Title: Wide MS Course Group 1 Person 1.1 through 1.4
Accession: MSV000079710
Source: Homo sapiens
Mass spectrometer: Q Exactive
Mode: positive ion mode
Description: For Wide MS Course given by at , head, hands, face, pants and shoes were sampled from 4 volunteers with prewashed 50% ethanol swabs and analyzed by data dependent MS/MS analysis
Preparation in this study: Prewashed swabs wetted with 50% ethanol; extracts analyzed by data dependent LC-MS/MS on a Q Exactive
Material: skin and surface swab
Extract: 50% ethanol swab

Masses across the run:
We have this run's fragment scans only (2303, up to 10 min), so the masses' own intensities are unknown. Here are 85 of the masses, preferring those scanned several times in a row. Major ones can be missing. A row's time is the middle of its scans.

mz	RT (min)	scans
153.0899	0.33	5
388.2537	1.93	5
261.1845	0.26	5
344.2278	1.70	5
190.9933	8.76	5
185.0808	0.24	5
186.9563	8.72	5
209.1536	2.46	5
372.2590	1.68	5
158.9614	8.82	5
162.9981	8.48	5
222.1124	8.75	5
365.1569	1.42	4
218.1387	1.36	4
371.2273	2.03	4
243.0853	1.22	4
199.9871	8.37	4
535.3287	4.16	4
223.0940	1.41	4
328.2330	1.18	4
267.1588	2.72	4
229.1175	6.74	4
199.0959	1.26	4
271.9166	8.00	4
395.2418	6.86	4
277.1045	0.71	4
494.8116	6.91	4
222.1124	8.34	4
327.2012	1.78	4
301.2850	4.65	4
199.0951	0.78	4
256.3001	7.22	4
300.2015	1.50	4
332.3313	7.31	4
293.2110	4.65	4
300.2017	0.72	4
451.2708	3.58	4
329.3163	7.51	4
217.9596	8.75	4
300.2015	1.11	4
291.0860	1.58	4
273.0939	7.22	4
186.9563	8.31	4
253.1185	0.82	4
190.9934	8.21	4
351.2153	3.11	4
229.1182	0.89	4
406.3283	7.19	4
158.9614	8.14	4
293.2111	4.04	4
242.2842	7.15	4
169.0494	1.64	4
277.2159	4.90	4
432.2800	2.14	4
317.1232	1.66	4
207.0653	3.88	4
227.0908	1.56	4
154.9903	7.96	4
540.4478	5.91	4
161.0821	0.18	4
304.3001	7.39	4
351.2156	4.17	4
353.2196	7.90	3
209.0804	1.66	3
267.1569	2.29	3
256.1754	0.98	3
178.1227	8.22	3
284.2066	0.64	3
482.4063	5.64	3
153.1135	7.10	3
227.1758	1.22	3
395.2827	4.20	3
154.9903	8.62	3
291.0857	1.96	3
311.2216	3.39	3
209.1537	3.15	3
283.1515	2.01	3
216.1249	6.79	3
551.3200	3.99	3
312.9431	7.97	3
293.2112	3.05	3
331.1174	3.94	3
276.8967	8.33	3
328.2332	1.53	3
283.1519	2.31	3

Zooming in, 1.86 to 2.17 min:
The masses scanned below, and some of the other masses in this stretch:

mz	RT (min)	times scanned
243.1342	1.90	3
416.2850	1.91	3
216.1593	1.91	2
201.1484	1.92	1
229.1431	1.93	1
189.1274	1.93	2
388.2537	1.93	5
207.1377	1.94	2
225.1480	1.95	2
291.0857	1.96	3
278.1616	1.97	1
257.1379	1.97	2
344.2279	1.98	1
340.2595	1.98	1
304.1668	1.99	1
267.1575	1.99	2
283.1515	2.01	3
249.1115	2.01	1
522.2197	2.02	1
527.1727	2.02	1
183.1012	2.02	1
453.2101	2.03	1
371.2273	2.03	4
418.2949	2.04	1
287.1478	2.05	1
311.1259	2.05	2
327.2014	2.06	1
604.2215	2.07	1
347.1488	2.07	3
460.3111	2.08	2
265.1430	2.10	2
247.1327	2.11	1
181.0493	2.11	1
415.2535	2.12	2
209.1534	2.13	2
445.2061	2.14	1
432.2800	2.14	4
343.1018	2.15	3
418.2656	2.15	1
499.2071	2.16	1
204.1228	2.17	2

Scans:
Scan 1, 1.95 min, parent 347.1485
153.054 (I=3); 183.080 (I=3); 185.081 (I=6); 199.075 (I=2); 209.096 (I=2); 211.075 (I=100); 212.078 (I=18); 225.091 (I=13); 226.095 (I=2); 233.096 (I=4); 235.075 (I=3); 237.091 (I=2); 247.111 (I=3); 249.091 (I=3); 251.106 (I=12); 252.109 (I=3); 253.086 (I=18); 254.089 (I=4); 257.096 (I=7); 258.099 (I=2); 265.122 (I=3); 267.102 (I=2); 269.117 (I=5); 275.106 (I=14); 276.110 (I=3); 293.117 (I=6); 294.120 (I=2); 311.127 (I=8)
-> [M+H]+ of C19H22O6; a weak lead is Oc1ccc2cc1-c1cc(ccc1O)CC(O)C(O)CC(O)C(O)C2 or something close to it. (p = 0.51).
Assigned peaks:
185.081: C9H13O4+
211.075: C14H11O2+
225.091: C15H13O2+
251.106: C17H15O2+
253.086: C16H13O3+
257.096: C19H13O+
269.117: C17H17O3+ (C2H6O3 lost)
275.106: C19H15O2+
293.117: C19H17O3+ (3 H2O lost)
311.127: C19H19O4+ (2 H2O lost)
Structure candidates for C19H22O6 [M+H]+, most likely first:
Oc1ccc2cc1-c1cc(ccc1O)CC(O)C(O)CC(O)C(O)C2: 35%
Oc1ccc2cc1-c1cc(ccc1O)CC(O)C(O)C(O)CC(O)C2: 11%
not listed: 54%

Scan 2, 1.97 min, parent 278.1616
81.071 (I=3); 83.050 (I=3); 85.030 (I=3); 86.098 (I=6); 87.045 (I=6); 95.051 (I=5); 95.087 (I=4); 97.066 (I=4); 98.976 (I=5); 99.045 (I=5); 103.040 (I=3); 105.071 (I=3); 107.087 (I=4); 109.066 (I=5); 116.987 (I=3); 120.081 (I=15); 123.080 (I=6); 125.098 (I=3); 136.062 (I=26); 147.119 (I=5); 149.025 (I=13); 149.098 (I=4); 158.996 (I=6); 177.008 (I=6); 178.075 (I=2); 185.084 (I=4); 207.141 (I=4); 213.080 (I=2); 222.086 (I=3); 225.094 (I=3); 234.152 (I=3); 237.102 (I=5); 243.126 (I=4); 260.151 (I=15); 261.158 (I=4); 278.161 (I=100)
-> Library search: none. Tentative formulas, best first: C13H20N5O2+ 0.08. Mass differences fit H2O to 260.151, H2O + NH3 to 243.126. Fragments with one fitting formula: 136.062 C5H6N5+, 120.081 C8H10N+, 99.045 C5H7O2+. Often a marker: 136.062 (protonated adenine), 120.081 (phenylalanine immonium); isomers are possible.

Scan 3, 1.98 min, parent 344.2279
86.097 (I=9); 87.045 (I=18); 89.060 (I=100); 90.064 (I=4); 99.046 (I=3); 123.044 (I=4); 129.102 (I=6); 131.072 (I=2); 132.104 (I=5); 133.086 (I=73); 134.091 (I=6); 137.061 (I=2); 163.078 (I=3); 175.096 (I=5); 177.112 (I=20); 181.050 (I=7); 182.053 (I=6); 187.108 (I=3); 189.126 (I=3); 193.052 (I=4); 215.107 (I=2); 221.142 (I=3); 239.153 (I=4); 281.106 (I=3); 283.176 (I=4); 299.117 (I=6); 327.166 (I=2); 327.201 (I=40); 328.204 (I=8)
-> [M+NH4]+ of C14H30O8: heptaethylene glycol, OCCOCCOCCOCCOCCOCCOCCO. (p = 0.93). Class: Organooxygen compounds.
Assigned peaks:
87.045: C4H7O2+
89.060: C4H9O2+
123.044: C7H7O2+
175.096: C8H15O4+
177.112: C8H17O4+
283.176: C12H27O7+ (C2H7NO lost)
327.201: C14H31O8+ (NH3 lost)
Structure candidates for C14H30O8 [M+NH4]+, most likely first:
heptaethylene glycol, OCCOCCOCCOCCOCCOCCOCCO: 93%
not listed: 7%

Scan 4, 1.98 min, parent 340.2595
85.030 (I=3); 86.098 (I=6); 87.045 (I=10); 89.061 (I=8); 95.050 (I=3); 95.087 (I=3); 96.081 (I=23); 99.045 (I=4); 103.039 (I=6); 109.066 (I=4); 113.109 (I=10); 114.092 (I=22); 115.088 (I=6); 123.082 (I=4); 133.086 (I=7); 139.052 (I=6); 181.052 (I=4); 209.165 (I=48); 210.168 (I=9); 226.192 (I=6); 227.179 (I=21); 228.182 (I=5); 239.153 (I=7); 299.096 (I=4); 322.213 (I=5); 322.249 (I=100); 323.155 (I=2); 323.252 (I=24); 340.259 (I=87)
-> Tentatively O=C1CCCCCNC(=O)CCCCCNC(=O)CCCCCN1 (C18H33N3O3, [M+H]+). (p = 0.51).
Assigned peaks:
96.081: C6H10N+
103.039: C4H7O3+
114.092: C6H12NO+
209.165: C12H21N2O+
226.192: C12H24N3O+
227.179: C17H23+
322.249: C18H32N3O2+ (H2O lost)
340.259: precursor
Structure candidates, most likely first:
O=C1CCCCCNC(=O)CCCCCNC(=O)CCCCCN1 as [M+H]+: 51%
6-[6-(6-aminohexanoylamino)hexanoylamino]hexanoic acid, NCCCCCC(=O)NCCCCCC(=O)NCCCCCC(=O)O as [M+H-H2O]+: 4%
not listed: 45%

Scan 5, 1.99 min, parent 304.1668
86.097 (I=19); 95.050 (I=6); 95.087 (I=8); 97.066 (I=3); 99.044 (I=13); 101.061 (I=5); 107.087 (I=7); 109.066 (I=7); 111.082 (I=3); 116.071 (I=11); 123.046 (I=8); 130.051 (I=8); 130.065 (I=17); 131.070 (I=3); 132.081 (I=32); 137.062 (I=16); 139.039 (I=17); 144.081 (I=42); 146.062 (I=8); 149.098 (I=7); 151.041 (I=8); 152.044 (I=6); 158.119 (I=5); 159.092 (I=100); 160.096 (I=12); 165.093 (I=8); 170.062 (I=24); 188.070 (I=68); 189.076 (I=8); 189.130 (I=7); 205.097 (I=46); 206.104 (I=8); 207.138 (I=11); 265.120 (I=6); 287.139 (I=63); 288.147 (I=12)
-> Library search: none. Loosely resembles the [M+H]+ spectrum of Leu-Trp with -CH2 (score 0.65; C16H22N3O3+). Tentative formulas, best first: C16H22N3O3+ 0.58. If right, neutral C16H21N3O3, [M+H]+. Assuming C16H22N3O3+: assigned ions: 287.139 C16H19N2O3+, 207.138 C13H19O2+, 205.097 C11H13N2O2+, 188.070 C11H10NO2+, 159.092 C10H11N2+, 144.081 C10H10N+, 139.039 C7H7O3+, 132.081 C9H10N+, 130.065 C9H8N+, 116.071 C5H10NO2+, 99.044 C5H7O2+, 86.097 C5H12N+.

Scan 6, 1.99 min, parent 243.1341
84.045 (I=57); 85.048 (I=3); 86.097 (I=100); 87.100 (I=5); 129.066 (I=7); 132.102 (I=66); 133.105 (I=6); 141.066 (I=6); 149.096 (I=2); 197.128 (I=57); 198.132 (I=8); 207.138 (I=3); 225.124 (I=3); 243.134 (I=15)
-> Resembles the [M+H]+ spectrum of Pyroglutamylvaline (CC(C)C(NC(=O)C1CCC(=O)N1)C(=O)O, m/z 229.1183); the precursor differs by +CH2. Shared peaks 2, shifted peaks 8. Likely C11H18N2O4, observed as [M+H]+. Probably one more CH2 (methylated form or homolog); the site is not known. Treat the relationship as a lead only.
Assigned peaks:
84.045: C4H6NO+
86.097: C5H12N+
129.066: C5H9N2O2+
132.102: C6H14NO2+
197.128: C10H17N2O2+ (CH2O2 lost)
225.124: C11H17N2O3+ (H2O lost)
243.134: precursor

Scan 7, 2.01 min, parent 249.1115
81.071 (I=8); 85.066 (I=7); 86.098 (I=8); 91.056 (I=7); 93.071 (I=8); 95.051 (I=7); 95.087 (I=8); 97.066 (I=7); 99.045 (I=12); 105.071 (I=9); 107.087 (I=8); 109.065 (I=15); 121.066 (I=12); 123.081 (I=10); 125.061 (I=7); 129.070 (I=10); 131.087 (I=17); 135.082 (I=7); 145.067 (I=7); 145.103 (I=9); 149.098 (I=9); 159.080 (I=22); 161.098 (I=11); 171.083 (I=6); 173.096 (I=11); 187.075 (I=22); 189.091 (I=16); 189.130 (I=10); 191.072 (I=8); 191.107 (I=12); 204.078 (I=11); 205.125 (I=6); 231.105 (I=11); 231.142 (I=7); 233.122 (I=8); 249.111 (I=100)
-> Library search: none. No formula scored well. Mass differences fit C2H4O2 to 189.091. Fragments with one fitting formula: 129.070 C10H9+, 123.081 C8H11O+, 109.065 C7H9O+.

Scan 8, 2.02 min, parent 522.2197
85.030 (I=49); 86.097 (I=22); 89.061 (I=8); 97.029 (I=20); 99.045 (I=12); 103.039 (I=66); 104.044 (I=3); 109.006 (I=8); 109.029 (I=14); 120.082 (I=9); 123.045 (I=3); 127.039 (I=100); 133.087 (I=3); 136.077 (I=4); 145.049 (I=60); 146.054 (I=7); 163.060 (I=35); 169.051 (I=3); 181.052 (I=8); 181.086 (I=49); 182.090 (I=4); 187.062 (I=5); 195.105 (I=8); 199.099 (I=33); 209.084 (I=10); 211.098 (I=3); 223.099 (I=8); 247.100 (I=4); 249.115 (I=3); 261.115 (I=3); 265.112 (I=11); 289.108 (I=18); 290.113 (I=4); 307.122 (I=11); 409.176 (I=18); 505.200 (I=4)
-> Composition C22H36NO13+; not identified further. (p = 0.99).
Assigned peaks:
97.029: C5H5O2+
103.039: C4H7O3+
109.029: C6H5O2+
127.039: C6H7O3+
145.049: C6H9O4+
163.060: C6H11O5+
181.086: C10H13O3+
199.099: C13H13NO+•

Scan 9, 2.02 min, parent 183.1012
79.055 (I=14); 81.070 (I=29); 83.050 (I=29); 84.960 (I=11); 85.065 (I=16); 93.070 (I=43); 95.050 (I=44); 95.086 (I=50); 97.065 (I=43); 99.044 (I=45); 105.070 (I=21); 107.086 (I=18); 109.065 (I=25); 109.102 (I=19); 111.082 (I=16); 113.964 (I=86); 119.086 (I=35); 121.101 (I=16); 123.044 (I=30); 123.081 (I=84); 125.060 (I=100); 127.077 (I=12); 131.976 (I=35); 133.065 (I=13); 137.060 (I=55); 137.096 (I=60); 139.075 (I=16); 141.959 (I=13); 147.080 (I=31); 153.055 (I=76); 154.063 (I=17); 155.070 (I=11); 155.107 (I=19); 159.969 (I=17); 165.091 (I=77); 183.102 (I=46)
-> Ion C10H15O3+, likely [M+H]+ of C10H14O3; structure open. (p = 0.80).
Assigned peaks:
79.055: C6H7+
81.070: C6H9+
83.050: C5H7O+
85.065: C5H9O+ (C5H6O2 lost)
93.070: C7H9+ (C3H6O3 lost)
95.050: C6H7O+ (C4H8O2 lost)
95.086: C7H11+ (C3H4O3 lost)
97.065: C6H9O+ (C4H6O2 lost)
99.044: C5H7O2+ (C5H8O lost)
105.070: C8H9+ (C2H6O3 lost)
107.086: C8H11+ (C2H4O3 lost)
109.065: C7H9O+ (C3H6O2 lost)
109.102: C8H13+ (C2H2O3 lost)
119.086: C9H11+ (CH2O2 + H2O lost)
121.101: C9H13+ (CH2O3 lost)
123.044: C7H7O2+ (C3H8O lost)
123.081: C8H11O+ (C2H4O2 lost)
125.060: C7H9O2+ (C3H6O lost)
133.065: C9H9O+
137.060: C8H9O2+ (C2H6O lost)
137.096: C9H13O+ (CH2O2 lost)
139.075: C8H11O2+ (C2H4O lost)
147.080: C10H11O+ (2 H2O lost)
153.055: C8H9O3+ (C2H6 lost)
154.063: C8H10O3+•
155.070: C8H11O3+ (C2H4 lost)
155.107: C9H15O2+ (CO lost)
165.091: C10H13O2+ (H2O lost)
183.102: precursor

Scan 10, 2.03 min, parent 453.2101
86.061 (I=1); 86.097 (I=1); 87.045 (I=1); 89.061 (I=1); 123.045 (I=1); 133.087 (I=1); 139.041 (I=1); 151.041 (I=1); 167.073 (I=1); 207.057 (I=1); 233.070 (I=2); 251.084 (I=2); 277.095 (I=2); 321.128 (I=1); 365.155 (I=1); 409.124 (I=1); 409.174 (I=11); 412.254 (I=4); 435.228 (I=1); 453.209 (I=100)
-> Ion formula probably C18H38KO10+. This ion alone may not settle the call.

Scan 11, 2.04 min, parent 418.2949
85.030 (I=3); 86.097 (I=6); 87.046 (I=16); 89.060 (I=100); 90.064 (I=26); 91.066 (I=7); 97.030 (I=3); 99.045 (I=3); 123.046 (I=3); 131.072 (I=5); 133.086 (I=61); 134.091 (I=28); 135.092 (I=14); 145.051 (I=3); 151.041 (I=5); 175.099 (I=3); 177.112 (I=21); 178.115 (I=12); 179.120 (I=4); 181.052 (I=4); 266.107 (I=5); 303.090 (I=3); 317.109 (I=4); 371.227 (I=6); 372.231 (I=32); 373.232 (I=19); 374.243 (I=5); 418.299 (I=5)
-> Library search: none. No formula scored well. Fragments with one fitting formula: 89.060 C4H9O2+, 86.097 C5H12N+. Often a marker: 89.060 (polyethylene glycol unit); isomers are possible.

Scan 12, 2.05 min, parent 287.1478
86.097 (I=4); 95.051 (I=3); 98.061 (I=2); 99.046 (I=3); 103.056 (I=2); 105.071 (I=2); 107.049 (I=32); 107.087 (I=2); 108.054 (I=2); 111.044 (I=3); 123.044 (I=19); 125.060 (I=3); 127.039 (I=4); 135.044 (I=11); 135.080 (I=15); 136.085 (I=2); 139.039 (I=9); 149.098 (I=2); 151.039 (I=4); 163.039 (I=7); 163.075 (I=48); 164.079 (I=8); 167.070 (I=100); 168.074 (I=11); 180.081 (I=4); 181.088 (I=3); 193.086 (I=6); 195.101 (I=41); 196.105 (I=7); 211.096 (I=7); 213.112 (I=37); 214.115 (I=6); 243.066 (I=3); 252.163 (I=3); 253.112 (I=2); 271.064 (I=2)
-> Ion C14H23O6+, likely [M+H]+ of C14H22O6; structure open. (p = 0.88).
Assigned peaks:
107.049: C7H7O+
123.044: C7H7O2+
135.044: C8H7O2+
135.080: C9H11O+
139.039: C7H7O3+
151.039: C8H7O3+
167.070: C9H11O3+
193.086: C11H13O3+
195.101: C11H15O3+ (C3H8O3 lost)
211.096: C11H15O4+ (C3H8O2 lost)
213.112: C11H17O4+ (C3H6O2 lost)
Structure candidates for C14H22O6 [M+H]+, most likely first:
COc1cc(CCCO)cc(OC)c1OC(CO)CO: 14%
not listed: 86%

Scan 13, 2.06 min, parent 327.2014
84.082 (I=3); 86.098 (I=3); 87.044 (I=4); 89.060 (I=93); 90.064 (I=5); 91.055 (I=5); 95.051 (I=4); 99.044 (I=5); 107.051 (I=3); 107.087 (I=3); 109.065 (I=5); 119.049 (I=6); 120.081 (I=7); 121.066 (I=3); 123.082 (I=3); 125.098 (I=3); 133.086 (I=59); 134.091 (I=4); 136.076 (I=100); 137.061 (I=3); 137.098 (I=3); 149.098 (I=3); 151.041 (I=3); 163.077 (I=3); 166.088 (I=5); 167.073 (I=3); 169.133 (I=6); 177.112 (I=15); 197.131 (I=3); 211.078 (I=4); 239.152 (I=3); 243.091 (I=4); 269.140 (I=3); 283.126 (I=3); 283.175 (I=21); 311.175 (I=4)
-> Comes out with scan 3, and the two masses fit one molecule, C14H30O8, as [M+NH4]+ there and [M+H]+ here. So this ion is probably C14H31O8+.
Assigned peaks:
87.044: C4H7O2+
89.060: C4H9O2+
91.055: C7H7+
99.044: C5H7O2+
109.065: C7H9O+
119.049: C8H7O+
177.112: C8H17O4+
283.175: C12H27O7+ (C2H4O lost)

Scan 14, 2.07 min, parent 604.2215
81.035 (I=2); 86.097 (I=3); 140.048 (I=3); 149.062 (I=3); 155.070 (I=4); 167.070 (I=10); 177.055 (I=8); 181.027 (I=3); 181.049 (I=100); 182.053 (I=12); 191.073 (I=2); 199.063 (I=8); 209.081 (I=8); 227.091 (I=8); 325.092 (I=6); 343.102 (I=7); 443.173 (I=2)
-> Ion C26H38NO15+, likely [M+NH4]+ of C26H34O15; structure open. (p = 1.00). Class: Tannins.
Assigned peaks:
155.070: C8H11O3+
167.070: C9H11O3+
177.055: C10H9O3+
181.049: C9H9O4+
209.081: C11H13O4+
227.091: C11H15O5+
325.092: C15H17O8+
343.102: C15H19O9+
Structure candidates for C26H34O15 [M+NH4]+, most likely first:
COc1cc(C(=O)OCC2OC(OC(CO)C(O)c3cc(OC)c(O)c(OC)c3)C(O)C(O)C2O)cc(OC)c1O: 45%
COc1cc(C(=O)OCC2OC(Oc3c(OC)cc(C(O)C(O)CO)cc3OC)C(O)C(O)C2O)cc(OC)c1O (in silico): 10%
not listed: 45%

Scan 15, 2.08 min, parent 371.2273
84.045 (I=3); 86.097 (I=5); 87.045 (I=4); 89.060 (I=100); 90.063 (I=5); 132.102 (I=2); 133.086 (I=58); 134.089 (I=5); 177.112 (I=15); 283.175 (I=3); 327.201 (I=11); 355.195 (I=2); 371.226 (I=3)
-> [M+H]+ of C16H34O9: Octaethylene glycol, OCCOCCOCCOCCOCCOCCOCCOCCO. (p = 0.91). Class: Organooxygen compounds.
Assigned peaks:
89.060: C4H9O2+
177.112: C8H17O4+
327.201: C14H31O8+ (C2H4O lost)
371.226: precursor
Structure candidates for C16H34O9 [M+H]+, most likely first:
Octaethylene glycol, OCCOCCOCCOCCOCCOCCOCCOCCO: 91%
not listed: 9%

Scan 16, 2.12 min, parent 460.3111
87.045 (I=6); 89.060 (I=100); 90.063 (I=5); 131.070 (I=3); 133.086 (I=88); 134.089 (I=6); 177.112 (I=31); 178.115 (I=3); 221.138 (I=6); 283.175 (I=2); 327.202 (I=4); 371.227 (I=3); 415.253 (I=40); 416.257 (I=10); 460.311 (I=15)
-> Tentatively PEG-10EO, CCOCCOCCOCCOCCOCCOCCOCCOCCOCCO (C20H42O10, [M+NH4]+). (p = 0.55). Class: Organooxygen compounds.
Assigned peaks:
87.045: C4H7O2+
89.060: C4H9O2+
177.112: C8H17O4+
221.138: C10H21O5+
415.253: C18H39O10+ (C2H7N lost)
460.311: precursor
Structure candidates for C20H42O10 [M+NH4]+, most likely first:
PEG-10EO, CCOCCOCCOCCOCCOCCOCCOCCOCCOCCO: 55%
not listed: 45%

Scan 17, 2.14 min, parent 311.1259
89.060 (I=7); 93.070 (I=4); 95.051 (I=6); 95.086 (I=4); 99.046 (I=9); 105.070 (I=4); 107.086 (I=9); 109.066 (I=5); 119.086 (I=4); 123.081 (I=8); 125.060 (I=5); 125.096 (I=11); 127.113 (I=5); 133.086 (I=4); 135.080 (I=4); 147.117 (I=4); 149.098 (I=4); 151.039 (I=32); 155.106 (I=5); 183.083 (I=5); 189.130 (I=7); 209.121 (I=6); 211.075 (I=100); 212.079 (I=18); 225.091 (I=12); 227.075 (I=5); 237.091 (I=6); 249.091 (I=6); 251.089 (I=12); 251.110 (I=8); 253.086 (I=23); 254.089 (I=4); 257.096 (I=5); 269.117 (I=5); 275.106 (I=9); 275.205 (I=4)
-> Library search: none. Tentative formulas, best first: C11H23N2O6S+ 0.10. Fragments with one fitting formula: 125.096 C8H13O+, 125.060 C7H9O2+, 123.081 C8H11O+, 107.086 C8H11+, 89.060 C4H9O2+.

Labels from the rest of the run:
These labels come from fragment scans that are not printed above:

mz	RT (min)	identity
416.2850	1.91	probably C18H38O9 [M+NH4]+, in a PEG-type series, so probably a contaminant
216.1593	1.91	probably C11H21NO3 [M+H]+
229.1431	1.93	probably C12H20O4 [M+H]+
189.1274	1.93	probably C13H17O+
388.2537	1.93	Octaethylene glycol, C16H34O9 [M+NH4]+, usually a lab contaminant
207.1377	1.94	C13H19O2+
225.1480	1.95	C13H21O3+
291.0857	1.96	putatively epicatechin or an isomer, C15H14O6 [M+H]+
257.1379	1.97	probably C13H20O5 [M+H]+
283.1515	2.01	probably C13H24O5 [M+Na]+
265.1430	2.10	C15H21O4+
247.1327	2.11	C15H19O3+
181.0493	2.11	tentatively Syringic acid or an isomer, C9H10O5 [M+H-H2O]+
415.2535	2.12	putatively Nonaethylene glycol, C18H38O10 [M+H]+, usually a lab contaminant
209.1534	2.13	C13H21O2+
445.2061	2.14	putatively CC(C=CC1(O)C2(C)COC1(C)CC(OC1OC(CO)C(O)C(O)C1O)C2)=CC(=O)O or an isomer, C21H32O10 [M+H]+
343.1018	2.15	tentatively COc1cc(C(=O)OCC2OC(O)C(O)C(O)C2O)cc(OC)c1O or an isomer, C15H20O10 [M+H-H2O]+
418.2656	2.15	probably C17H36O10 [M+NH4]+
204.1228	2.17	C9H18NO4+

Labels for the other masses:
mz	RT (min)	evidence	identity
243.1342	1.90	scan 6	probably C11H18N2O4 [M+H]+
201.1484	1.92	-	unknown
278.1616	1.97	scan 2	unknown
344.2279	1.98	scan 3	heptaethylene glycol, C14H30O8 [M+NH4]+, usually a lab contaminant
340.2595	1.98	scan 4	tentatively O=C1CCCCCNC(=O)CCCCCNC(=O)CCCCCN1, C18H33N3O3 [M+H]+, usually a lab contaminant
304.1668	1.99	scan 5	unknown
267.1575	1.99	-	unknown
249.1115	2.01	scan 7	unknown
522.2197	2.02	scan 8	C22H36NO13+
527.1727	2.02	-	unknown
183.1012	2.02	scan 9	probably C10H14O3 [M+H]+
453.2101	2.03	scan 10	tentatively C18H38KO10+
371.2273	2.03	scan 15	Octaethylene glycol, C16H34O9 [M+H]+, usually a lab contaminant
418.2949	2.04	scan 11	unknown
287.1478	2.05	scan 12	probably C14H22O6 [M+H]+
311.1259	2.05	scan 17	unknown
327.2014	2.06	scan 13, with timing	probably [M+H]+ of the molecule that gives 344.2279 (heptaethylene glycol), usually a lab contaminant
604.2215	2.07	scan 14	probably C26H34O15 [M+NH4]+
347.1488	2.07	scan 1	tentatively Oc1ccc2cc1-c1cc(ccc1O)CC(O)C(O)CC(O)C(O)C2 or an isomer, C19H22O6 [M+H]+
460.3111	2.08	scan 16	tentatively PEG-10EO, C20H42O10 [M+NH4]+, usually a lab contaminant
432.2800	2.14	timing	probably [M+NH4]+ of the molecule that gives 415.2535 (putatively Nonaethylene glycol), usually a lab contaminant
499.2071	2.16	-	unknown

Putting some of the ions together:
- At 1.98 min, 2 masses probably come from one molecule, heptaethylene glycol (C14H30O8), usually a lab contaminant: 344.2279 [M+NH4]+ and 327.2014 [M+H]+.
- At 2.12 min, 2 masses probably come from one molecule, putatively Nonaethylene glycol (C18H38O10), usually a lab contaminant: 415.2535 [M+H]+ and 432.2800 [M+NH4]+.